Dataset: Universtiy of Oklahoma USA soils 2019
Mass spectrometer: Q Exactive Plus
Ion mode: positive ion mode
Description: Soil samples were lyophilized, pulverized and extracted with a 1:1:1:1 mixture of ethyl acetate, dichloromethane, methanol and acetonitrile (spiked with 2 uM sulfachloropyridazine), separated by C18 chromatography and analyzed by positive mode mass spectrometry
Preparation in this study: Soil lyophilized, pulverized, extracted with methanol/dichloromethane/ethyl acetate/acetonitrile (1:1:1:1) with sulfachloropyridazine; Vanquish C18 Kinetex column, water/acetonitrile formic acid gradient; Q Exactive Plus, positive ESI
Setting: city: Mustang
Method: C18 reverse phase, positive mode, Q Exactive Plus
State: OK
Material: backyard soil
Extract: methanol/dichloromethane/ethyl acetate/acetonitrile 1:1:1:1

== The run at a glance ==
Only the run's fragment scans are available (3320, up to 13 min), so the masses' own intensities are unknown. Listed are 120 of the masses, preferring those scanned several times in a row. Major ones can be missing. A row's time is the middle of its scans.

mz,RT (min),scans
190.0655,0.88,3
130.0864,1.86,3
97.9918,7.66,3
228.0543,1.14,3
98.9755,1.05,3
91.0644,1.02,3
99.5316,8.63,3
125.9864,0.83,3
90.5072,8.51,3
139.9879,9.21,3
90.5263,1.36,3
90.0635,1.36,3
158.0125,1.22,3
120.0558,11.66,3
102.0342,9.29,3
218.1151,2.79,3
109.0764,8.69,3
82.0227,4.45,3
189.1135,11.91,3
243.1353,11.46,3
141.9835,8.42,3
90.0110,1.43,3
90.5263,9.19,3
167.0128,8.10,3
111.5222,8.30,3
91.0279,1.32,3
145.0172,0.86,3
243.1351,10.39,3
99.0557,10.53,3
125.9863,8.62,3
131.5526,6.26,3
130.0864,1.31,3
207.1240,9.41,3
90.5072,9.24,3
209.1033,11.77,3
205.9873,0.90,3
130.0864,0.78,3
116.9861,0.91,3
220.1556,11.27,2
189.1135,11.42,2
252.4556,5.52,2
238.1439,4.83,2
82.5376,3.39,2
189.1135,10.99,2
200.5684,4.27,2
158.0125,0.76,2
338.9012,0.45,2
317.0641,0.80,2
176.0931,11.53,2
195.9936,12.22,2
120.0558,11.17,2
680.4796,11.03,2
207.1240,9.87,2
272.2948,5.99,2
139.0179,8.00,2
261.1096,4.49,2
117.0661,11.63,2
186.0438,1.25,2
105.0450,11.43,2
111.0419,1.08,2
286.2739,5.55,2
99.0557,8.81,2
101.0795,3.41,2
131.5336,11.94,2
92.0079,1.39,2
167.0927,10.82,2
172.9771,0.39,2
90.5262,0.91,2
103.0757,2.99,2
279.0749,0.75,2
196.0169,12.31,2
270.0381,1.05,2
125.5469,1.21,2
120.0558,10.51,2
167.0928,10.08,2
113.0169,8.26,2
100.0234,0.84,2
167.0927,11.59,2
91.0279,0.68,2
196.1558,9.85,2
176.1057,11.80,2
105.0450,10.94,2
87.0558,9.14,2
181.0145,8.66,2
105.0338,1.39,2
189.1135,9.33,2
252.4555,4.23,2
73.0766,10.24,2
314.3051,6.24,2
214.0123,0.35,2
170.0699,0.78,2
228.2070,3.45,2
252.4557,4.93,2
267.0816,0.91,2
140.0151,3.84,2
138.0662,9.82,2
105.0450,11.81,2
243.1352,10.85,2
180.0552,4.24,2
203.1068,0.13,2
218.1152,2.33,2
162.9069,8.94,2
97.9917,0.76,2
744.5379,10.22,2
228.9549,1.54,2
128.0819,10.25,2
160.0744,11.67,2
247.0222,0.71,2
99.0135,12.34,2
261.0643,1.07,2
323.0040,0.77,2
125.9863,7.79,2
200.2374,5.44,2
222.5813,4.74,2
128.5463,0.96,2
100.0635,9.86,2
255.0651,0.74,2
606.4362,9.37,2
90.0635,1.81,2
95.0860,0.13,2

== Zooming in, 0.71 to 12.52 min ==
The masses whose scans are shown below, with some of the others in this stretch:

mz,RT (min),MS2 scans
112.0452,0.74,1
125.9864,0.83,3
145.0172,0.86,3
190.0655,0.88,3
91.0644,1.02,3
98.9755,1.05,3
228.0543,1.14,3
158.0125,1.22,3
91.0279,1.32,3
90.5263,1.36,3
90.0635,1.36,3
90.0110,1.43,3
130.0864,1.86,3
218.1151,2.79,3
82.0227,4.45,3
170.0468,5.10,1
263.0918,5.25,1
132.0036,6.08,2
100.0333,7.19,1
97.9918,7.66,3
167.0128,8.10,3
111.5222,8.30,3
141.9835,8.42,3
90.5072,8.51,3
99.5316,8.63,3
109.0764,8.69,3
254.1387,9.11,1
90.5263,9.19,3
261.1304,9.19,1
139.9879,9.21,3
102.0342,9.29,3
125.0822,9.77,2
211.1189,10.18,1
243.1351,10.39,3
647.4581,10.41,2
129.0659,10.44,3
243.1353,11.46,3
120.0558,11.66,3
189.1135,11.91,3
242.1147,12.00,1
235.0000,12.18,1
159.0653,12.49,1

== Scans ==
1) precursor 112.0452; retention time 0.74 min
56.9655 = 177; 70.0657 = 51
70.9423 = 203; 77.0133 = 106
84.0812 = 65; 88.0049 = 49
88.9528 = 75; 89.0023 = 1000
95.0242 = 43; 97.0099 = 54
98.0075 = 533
No confident match or formula.

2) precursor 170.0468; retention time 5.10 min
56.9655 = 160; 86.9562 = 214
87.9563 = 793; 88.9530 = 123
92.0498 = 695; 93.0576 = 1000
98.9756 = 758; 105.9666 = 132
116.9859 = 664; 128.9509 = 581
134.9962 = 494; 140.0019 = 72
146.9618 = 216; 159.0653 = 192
Likely calcium adduct ion: CaC4H13NO2Na+. Confidence 0.53.

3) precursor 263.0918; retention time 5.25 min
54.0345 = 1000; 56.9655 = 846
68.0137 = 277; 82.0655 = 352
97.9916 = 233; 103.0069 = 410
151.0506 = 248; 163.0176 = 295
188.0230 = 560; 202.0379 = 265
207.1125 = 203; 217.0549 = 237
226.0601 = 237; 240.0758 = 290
Likely calcium adduct ion: CaC8H19N2O5+. Confidence 0.52.

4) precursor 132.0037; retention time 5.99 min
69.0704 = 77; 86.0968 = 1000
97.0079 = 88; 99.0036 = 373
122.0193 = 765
Likely magnesium adduct ion: MgC4H5O2Na+. Confidence 0.94.

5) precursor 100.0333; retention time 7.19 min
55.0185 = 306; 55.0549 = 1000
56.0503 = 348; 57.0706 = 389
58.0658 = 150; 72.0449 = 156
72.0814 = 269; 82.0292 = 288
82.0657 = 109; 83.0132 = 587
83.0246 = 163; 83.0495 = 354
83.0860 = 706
Fragments with one fitting formula: 55.0549 C4H7+.

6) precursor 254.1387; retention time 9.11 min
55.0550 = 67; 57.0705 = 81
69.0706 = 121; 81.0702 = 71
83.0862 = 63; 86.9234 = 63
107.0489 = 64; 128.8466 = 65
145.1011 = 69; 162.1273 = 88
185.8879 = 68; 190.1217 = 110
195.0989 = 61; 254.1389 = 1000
Ion formula probably C13H20NO4+. Confidence 0.72.
Annotated peaks: 55.0550: C4H7+ (loss of C9H13NO4); 57.0705: C4H9+ (loss of C9H11NO4); 69.0706: C5H9+ (loss of C8H11NO4); 81.0702: C6H9+ (loss of C7H11NO4); 83.0862: C6H11+ (loss of C7H9NO4); 107.0489: C7H7O+ (loss of C6H13NO3); 145.1011: C11H13+ (loss of C2H7NO4); 162.1273: C11H16N+ (loss of C2H4O4); 254.1389: C13H20NO4+ (precursor)

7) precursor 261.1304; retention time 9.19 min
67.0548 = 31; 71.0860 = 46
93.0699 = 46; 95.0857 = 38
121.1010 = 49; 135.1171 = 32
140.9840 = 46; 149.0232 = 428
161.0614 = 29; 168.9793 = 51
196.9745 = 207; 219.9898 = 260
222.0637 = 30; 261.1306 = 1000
Fragments with one fitting formula: 135.1171 C10H15+, 121.1010 C9H13+, 95.0857 C7H11+, 93.0699 C7H9+, 71.0860 C5H11+, 67.0548 C5H7+.

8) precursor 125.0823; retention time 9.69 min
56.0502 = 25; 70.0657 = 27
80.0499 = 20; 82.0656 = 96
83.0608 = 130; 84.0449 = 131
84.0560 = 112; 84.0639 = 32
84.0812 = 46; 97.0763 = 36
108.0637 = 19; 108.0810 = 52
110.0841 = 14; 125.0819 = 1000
Fragments with one fitting formula: 108.0810 C7H10N+, 97.0763 C5H9N2+, 84.0812 C5H10N+, 84.0449 C4H6NO+, 83.0608 C4H7N2+, 82.0656 C5H8N+, 80.0499 C5H6N+, 70.0657 C4H8N+, 56.0502 C3H6N+. Often a marker: 84.0812 (lysine or pipecolate immonium), 84.0449 (glutamate or glutamine fragment), 70.0657 (proline immonium); isomers are possible.

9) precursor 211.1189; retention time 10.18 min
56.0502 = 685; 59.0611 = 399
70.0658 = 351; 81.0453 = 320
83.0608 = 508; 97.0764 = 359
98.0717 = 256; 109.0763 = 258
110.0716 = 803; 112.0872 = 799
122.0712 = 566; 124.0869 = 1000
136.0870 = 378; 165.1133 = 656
Ion C9H15N4O2+, likely [M+H]+ of C9H14N4O2; structure open. Confidence 0.76.
Annotated peaks: 56.0502: C3H6N+ (loss of C6H9N3O2); 59.0611: C2H7N2+ (loss of C7H8N2O2); 70.0658: C4H8N+ (loss of C5H7N3O2); 81.0453: C4H5N2+ (loss of C5H10N2O2); 83.0608: C4H7N2+ (loss of C5H8N2O2); 97.0764: C5H9N2+ (loss of C4H6N2O2); 98.0717: C4H8N3+ (loss of C5H7NO2); 109.0763: C6H9N2+ (loss of C3H6N2O2); 110.0716: C5H8N3+ (loss of C4H7NO2); 112.0872: C5H10N3+ (loss of C4H5NO2); 122.0712: C6H8N3+ (loss of C3H7NO2); 124.0869: C6H10N3+ (loss of C3H5NO2); 136.0870: C7H10N3+ (loss of C2H5NO2); 165.1133: C8H13N4+ (loss of CH2O2)

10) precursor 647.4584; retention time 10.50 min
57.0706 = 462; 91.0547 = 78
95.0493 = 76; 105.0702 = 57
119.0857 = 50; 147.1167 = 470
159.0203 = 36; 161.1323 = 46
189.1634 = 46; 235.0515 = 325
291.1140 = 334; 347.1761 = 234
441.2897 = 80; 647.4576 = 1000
[M+H]+ of C42H63O3P; best candidate, uncertain: Irgafos 168, CC(C)(C)c1ccc(OP(Oc2ccc(C(C)(C)C)cc2C(C)(C)C)Oc2ccc(C(C)(C)C)cc2C(C)(C)C)c(C(C)(C)C)c1. Confidence 0.51. Likely class: Benzene and substituted derivatives.
Annotated peaks: 57.0706: C4H9+; 91.0547: C7H7+; 105.0702: C8H9+; 119.0857: C9H11+; 147.1167: C11H15+; 159.0203: C6H8O3P+; 161.1323: C12H17+; 189.1634: C14H21+; 235.0515: C12H12O3P+; 291.1140: C16H20O3P+; 347.1761: C20H28O3P+; 647.4576: C42H64O3P+ (precursor)
Structure candidates for C42H63O3P [M+H]+, most likely first: Irgafos 168, CC(C)(C)c1ccc(OP(Oc2ccc(C(C)(C)C)cc2C(C)(C)C)Oc2ccc(C(C)(C)C)cc2C(C)(C)C)c(C(C)(C)C)c1 51%; tris(3,5-ditert-butylphenyl) phosphite, CC(C)(C)c1cc(OP(Oc2cc(C(C)(C)C)cc(C(C)(C)C)c2)Oc2cc(C(C)(C)C)cc(C(C)(C)C)c2)cc(C(C)(C)C)c1 7%; other 42%

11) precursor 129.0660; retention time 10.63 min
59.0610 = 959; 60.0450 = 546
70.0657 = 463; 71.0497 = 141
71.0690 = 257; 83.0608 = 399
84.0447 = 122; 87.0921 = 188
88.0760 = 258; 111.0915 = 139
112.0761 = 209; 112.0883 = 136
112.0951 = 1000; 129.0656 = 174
The ion is C5H9N2O2+. Confidence 0.99.
Annotated peaks: 59.0610: C2H7N2+ (loss of C3H2O2); 60.0450: C2H6NO+ (loss of C3H3NO); 70.0657: C4H8N+ (loss of CHNO2); 71.0497: C4H7O+ (loss of CH2N2O); 83.0608: C4H7N2+ (loss of CH2O2); 84.0447: C4H6NO+ (loss of CH3NO); 129.0656: C5H9N2O2+ (precursor)

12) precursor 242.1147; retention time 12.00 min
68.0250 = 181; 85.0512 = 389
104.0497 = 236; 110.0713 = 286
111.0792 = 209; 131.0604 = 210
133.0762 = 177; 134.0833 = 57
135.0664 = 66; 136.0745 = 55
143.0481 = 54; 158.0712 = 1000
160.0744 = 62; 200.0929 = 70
Ion formula probably C11H12N7+. Confidence 0.64.
Annotated peaks: 104.0497: C7H6N+ (loss of C4H6N6); 110.0713: C5H8N3+ (loss of C6H4N4); 131.0604: C8H7N2+ (loss of C3H5N5); 133.0762: C8H9N2+ (loss of C3H3N5); 135.0664: C6H7N4+ (loss of C5H5N3); 158.0712: C9H8N3+ (loss of C2H4N4); 200.0929: C10H10N5+ (loss of CH2N2)

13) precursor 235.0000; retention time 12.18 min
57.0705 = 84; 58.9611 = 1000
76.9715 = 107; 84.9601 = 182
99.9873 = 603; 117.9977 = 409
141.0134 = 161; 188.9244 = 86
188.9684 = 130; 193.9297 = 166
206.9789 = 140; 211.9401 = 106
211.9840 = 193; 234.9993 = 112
Reads as inorganic or metal-containing ion. Confidence 0.80.

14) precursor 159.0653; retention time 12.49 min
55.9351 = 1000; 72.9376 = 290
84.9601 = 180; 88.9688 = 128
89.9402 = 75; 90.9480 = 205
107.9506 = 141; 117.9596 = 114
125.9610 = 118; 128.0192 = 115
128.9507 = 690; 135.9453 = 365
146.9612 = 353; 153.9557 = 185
Ion formula probably C7H11O4+. This spectrum alone may not be enough to confirm it. Some main peaks are unassigned, so the spectrum may be mixed.

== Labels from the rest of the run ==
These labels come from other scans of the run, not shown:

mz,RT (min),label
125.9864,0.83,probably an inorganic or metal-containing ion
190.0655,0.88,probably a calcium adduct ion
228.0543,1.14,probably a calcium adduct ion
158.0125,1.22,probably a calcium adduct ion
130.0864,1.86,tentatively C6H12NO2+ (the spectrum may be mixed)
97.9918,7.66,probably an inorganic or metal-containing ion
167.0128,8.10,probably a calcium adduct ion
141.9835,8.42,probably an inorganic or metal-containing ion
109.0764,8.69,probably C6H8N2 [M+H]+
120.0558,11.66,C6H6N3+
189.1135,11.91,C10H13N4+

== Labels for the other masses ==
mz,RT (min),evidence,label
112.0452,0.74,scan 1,unlabelled
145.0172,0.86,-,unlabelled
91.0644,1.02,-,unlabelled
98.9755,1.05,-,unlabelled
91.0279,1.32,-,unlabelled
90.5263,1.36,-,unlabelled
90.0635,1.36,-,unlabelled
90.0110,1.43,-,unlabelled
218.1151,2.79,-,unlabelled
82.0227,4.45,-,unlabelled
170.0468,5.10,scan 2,probably a calcium adduct ion
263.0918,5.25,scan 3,probably a calcium adduct ion
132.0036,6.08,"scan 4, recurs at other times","probably a magnesium adduct ion (perhaps background, or a peak's tail)"
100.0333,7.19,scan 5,unlabelled
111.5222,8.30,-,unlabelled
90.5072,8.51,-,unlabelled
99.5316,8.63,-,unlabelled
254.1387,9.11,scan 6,tentatively C13H20NO4+
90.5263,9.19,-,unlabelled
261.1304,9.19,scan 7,unlabelled
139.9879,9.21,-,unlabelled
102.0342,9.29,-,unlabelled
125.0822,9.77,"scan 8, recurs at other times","unlabelled (perhaps background, or a peak's tail)"
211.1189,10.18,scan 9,probably C9H14N4O2 [M+H]+
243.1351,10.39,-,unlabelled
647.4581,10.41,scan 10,"tentatively Irgafos 168, C42H63O3P [M+H]+, usually a lab contaminant"
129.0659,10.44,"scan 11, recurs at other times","C5H9N2O2+ (perhaps background, or a peak's tail)"
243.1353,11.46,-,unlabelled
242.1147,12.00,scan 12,tentatively C11H12N7+
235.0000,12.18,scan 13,probably an inorganic or metal-containing ion
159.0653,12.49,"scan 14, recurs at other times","tentatively C7H11O4+ (the spectrum may be mixed) (perhaps background, or a peak's tail)"